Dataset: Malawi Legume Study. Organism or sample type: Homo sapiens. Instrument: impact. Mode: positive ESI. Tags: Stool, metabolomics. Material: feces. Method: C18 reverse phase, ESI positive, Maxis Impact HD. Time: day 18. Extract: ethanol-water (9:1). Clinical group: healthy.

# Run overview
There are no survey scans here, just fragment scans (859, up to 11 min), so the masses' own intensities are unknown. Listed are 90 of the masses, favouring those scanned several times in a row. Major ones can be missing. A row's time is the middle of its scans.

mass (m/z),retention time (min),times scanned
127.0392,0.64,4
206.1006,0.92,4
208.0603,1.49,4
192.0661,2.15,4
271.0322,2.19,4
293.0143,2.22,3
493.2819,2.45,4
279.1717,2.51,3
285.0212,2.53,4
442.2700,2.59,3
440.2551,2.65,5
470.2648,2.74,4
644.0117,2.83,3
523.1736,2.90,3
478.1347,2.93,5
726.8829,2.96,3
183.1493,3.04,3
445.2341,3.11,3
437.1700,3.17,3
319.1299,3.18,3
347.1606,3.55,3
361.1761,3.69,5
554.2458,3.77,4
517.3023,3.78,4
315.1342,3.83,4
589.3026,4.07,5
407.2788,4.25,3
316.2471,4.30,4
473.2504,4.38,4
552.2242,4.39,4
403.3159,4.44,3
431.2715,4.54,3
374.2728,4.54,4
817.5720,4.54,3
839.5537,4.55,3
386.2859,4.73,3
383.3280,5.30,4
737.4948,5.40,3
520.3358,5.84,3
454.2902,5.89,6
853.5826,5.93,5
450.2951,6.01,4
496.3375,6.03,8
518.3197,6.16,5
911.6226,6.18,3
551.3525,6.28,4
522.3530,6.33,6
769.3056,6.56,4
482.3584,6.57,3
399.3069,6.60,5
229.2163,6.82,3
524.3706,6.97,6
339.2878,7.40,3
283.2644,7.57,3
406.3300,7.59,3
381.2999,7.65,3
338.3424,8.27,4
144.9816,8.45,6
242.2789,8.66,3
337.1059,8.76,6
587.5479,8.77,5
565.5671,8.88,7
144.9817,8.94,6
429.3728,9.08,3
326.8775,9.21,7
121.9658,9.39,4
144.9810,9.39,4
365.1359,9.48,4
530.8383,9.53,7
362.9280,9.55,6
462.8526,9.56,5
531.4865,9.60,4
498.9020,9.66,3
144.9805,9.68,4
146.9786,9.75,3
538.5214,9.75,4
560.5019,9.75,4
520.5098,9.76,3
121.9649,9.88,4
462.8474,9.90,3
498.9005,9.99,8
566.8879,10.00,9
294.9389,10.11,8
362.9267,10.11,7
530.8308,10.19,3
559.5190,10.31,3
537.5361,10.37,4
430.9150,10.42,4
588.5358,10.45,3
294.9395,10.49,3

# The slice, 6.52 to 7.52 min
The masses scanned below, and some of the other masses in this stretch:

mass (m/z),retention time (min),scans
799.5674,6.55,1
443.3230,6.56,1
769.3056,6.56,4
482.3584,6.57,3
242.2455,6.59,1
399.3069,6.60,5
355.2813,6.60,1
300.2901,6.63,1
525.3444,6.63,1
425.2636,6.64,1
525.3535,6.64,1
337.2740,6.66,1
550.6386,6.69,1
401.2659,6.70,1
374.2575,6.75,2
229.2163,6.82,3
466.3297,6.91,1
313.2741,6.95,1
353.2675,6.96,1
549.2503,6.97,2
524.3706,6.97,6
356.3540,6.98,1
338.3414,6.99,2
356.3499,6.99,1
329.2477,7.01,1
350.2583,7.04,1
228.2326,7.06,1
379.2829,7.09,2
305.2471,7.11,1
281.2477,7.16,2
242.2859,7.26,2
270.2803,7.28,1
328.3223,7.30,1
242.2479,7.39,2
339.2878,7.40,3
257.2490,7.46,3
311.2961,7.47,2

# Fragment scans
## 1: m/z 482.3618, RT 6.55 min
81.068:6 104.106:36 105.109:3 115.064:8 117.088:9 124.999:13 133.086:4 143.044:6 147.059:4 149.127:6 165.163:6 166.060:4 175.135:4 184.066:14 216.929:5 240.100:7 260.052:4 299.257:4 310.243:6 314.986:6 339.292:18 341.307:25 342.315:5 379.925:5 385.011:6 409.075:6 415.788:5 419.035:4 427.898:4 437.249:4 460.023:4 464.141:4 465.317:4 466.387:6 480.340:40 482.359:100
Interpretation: The ion is C24H53NO6P+. A better scan would help confirm this.

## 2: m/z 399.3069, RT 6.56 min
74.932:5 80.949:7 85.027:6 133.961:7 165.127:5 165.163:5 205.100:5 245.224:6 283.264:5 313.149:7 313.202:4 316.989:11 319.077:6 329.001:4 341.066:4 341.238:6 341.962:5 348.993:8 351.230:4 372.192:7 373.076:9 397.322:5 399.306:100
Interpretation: Ion formula probably C21H44NaO5+. This ion alone may not settle the call.

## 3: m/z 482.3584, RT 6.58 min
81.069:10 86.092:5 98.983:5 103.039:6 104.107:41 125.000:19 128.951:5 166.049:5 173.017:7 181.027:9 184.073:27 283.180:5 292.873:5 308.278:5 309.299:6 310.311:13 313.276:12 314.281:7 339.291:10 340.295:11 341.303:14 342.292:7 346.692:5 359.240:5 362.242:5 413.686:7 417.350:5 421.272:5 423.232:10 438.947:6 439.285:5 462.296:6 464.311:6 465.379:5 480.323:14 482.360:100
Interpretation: Likely the lipid LPC O-16:0 (C24H52NO6P, [M+H]+). A better scan would help confirm this.
Fragment ions:
81.069 C6H9+
103.039 C4H7O3+
104.107 C5H14NO+
125.000 C2H6O4P+
184.073 C5H15NO4P+
310.311 C20H40NO+
339.291 C21H39O3+
341.303 C21H41O3+
482.360 precursor

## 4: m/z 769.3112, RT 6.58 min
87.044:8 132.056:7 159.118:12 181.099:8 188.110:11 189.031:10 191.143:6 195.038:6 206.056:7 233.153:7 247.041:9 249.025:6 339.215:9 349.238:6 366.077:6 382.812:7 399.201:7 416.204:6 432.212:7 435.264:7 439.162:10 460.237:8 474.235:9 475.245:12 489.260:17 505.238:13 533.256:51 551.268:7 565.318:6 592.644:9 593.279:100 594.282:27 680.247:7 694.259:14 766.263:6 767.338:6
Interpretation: Losses from the precursor: C6H8O6 to 593.279. By mass alone: 87.044 C4H7O2+.

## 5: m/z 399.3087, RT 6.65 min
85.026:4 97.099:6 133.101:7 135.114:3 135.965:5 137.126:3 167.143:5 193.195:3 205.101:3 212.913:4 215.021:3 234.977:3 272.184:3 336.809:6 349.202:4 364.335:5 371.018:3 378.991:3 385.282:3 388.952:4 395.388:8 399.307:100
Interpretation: Ion formula probably C21H44NaO5+. This ion alone may not settle the call.

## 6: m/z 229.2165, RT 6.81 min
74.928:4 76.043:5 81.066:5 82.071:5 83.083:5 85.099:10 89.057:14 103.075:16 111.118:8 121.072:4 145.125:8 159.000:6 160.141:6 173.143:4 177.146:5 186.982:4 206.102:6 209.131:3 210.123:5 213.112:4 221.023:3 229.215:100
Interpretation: Likely formula C14H28O2 ([M+H]+, ion C14H29O2+).

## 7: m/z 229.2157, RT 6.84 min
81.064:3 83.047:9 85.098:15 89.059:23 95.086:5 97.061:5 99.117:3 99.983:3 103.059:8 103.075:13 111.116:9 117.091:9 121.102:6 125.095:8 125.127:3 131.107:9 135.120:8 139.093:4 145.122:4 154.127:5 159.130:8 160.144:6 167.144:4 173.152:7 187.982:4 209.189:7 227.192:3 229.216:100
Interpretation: Likely formula C14H28O2 ([M+H]+, ion C14H29O2+).
Possible structures for C14H28O2 [M+H]+ (probability):
Ethyl dodecanoate, CCCCCCCCCCCC(=O)OCC: 0.25
Methyl tridecanoate, CCCCCCCCCCCCC(=O)OC: 0.11
Dodecyl acetate, CCCCCCCCCCCCOC(C)=O: 0.08
something else: 0.56
Fragment ions:
95.086 C7H11+
99.117 C7H15+
103.075 C5H11O2+
111.116 C8H15+
117.091 C6H13O2+
121.102 C9H13+
125.095 C8H13O+
131.107 C7H15O2+ (loss of C7H14)
145.122 C8H17O2+ (loss of C6H12)
167.144 C11H19O+
173.152 C10H21O2+ (loss of C4H8)
229.216 precursor

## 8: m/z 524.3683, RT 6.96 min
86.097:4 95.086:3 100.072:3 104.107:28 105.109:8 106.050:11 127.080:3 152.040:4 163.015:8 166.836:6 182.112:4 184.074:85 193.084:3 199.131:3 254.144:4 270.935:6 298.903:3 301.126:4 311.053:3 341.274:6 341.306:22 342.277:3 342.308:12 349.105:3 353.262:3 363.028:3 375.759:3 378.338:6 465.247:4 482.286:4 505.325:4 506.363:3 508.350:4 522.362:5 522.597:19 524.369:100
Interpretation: Ion formula probably C26H55NO7P+. Class: Glycerophospholipids.
Fragment ions:
86.097 C5H12N+
104.107 C5H14NO+
106.050 C3H8NO3+
163.015 C5H8O4P+
184.074 C5H15NO4P+
341.306 C21H41O3+
378.338 C24H44NO2+
524.369 precursor

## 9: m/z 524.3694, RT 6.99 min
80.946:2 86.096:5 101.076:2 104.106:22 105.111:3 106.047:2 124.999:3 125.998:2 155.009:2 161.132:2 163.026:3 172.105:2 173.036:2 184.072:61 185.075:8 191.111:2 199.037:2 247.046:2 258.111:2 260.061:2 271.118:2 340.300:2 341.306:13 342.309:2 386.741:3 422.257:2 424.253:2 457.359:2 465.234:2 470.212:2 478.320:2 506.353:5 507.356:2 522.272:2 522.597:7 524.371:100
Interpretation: Lipid: LPC 18:0 (C26H54NO7P, [M+H]+). The spectrum gives chain length, not branching or attachment site.
Fragment ions:
86.096 C5H12N+
104.106 C5H14NO+
124.999 C2H6O4P+
184.072 C5H15NO4P+
341.306 C21H41O3+
524.371 precursor

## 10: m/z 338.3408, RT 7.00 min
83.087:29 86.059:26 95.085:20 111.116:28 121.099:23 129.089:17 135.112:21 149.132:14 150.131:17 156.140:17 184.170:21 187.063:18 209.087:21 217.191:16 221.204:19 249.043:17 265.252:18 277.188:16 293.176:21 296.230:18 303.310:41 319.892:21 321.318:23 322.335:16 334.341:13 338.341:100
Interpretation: Ion formula probably C22H44NO+.

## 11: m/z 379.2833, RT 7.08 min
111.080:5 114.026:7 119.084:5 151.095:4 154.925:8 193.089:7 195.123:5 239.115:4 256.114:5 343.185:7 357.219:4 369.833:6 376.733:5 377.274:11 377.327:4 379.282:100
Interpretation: Ion formula probably C23H39O4+. A better scan would help confirm this.

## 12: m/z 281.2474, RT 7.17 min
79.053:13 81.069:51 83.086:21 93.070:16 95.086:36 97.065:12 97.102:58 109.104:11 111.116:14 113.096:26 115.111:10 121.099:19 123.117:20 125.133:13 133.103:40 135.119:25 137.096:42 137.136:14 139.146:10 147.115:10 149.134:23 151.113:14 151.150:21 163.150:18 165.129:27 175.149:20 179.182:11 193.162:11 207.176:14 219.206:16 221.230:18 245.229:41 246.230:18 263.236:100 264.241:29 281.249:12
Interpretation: The ion is C18H33O2+.
Fragment ions:
81.069 C6H9+
83.086 C6H11+
93.070 C7H9+
95.086 C7H11+
97.065 C6H9O+
97.102 C7H13+
111.116 C8H15+
113.096 C7H13O+
115.111 C7H15O+
123.117 C9H15+
125.133 C9H17+
133.103 C10H13+
137.096 C9H13O+
207.176 C14H23O+ (loss of C4H10O)
245.229 C18H29+ (loss of 2 H2O)
263.236 C18H31O+ (loss of H2O)
281.249 precursor

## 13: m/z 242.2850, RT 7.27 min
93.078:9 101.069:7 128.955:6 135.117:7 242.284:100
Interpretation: The ion is C16H36N+.

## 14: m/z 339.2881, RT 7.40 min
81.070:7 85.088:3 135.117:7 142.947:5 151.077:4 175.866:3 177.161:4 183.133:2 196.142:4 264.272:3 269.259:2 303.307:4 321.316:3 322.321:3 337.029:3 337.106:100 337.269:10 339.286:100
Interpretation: By mass alone: 135.117 C10H15+, 81.070 C6H9+.

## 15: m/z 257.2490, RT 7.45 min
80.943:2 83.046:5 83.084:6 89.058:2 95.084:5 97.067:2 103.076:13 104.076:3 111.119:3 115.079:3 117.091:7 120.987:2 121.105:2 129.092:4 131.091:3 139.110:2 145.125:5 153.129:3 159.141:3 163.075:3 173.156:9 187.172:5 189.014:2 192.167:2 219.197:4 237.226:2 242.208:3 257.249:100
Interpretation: Likely formula C16H32O2 ([M+H]+, ion C16H33O2+).

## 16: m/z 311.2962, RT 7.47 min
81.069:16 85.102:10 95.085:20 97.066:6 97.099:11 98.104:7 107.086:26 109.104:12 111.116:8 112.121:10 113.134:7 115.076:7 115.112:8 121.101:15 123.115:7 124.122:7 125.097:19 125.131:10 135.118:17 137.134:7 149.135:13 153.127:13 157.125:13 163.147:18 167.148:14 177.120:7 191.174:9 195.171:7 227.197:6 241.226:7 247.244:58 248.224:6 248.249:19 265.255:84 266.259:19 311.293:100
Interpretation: A weak lead: FA 18:1 ethyl ester, C20H38O2, [M+H]+.
Fragment ions:
81.069 C6H9+
85.102 C6H13+
95.085 C7H11+
97.066 C6H9O+
107.086 C8H11+
111.116 C8H15+
115.076 C6H11O2+
115.112 C7H15O+
121.101 C9H13+
125.097 C8H13O+
135.118 C10H15+
153.127 C10H17O+
163.147 C12H19+
265.255 C18H33O+ (loss of C2H6O)
311.293 precursor

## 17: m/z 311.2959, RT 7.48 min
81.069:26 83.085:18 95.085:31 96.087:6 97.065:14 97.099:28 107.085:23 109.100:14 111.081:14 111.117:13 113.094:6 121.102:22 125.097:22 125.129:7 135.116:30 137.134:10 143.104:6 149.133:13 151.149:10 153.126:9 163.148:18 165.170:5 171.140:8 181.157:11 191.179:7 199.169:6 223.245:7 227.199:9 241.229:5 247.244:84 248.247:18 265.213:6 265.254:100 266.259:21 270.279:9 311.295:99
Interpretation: Likely formula C20H38O2 ([M+H]+, ion C20H39O2+). Class: Fatty Acyls.
Fragment ions:
81.069 C6H9+
83.085 C6H11+
95.085 C7H11+
97.065 C6H9O+
107.085 C8H11+
109.100 C8H13+
111.081 C7H11O+
111.117 C8H15+
121.102 C9H13+
125.097 C8H13O+
135.116 C10H15+
149.133 C11H17+
151.149 C11H19+
163.148 C12H19+
199.169 C12H23O2+
265.254 C18H33O+ (loss of C2H6O)
311.295 precursor

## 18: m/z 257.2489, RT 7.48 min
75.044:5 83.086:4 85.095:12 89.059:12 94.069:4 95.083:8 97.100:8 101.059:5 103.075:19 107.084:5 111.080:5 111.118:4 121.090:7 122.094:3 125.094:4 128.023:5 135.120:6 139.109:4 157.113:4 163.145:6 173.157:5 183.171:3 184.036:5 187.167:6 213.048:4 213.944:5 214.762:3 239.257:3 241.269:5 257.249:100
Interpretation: Likely formula C16H32O2 ([M+H]+, ion C16H33O2+).

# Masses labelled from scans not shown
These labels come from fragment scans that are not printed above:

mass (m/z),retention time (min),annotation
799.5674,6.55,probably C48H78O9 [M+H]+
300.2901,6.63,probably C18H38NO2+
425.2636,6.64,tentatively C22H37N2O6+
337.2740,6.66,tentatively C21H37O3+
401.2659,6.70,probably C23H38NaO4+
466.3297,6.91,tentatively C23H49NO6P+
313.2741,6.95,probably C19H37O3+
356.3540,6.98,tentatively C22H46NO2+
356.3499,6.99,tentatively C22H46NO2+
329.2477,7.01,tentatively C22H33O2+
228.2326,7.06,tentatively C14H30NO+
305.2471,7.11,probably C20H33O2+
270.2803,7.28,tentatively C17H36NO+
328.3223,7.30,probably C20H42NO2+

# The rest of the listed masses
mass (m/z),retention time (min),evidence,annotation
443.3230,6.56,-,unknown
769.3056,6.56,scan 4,unknown
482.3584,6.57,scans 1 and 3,"likely LPC O-16:0, C24H52NO6P [M+H]+"
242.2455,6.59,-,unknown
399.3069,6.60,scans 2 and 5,tentatively C21H44NaO5+
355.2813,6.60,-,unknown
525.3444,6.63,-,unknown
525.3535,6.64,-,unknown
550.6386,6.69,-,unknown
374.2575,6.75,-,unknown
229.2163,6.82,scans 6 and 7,probably C14H28O2 [M+H]+
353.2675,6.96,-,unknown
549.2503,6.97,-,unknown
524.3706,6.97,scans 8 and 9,"LPC 18:0, C26H54NO7P [M+H]+"
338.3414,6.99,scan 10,tentatively C22H44NO+
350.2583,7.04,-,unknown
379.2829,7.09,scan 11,tentatively C23H39O4+
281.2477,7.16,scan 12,C18H33O2+
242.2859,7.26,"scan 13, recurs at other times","probably C16H36N+ (perhaps background, or a peak's tail)"
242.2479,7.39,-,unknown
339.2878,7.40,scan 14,unknown
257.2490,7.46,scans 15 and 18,probably C16H32O2 [M+H]+
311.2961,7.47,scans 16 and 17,"tentatively FA 18:1 ethyl ester, C20H38O2 [M+H]+"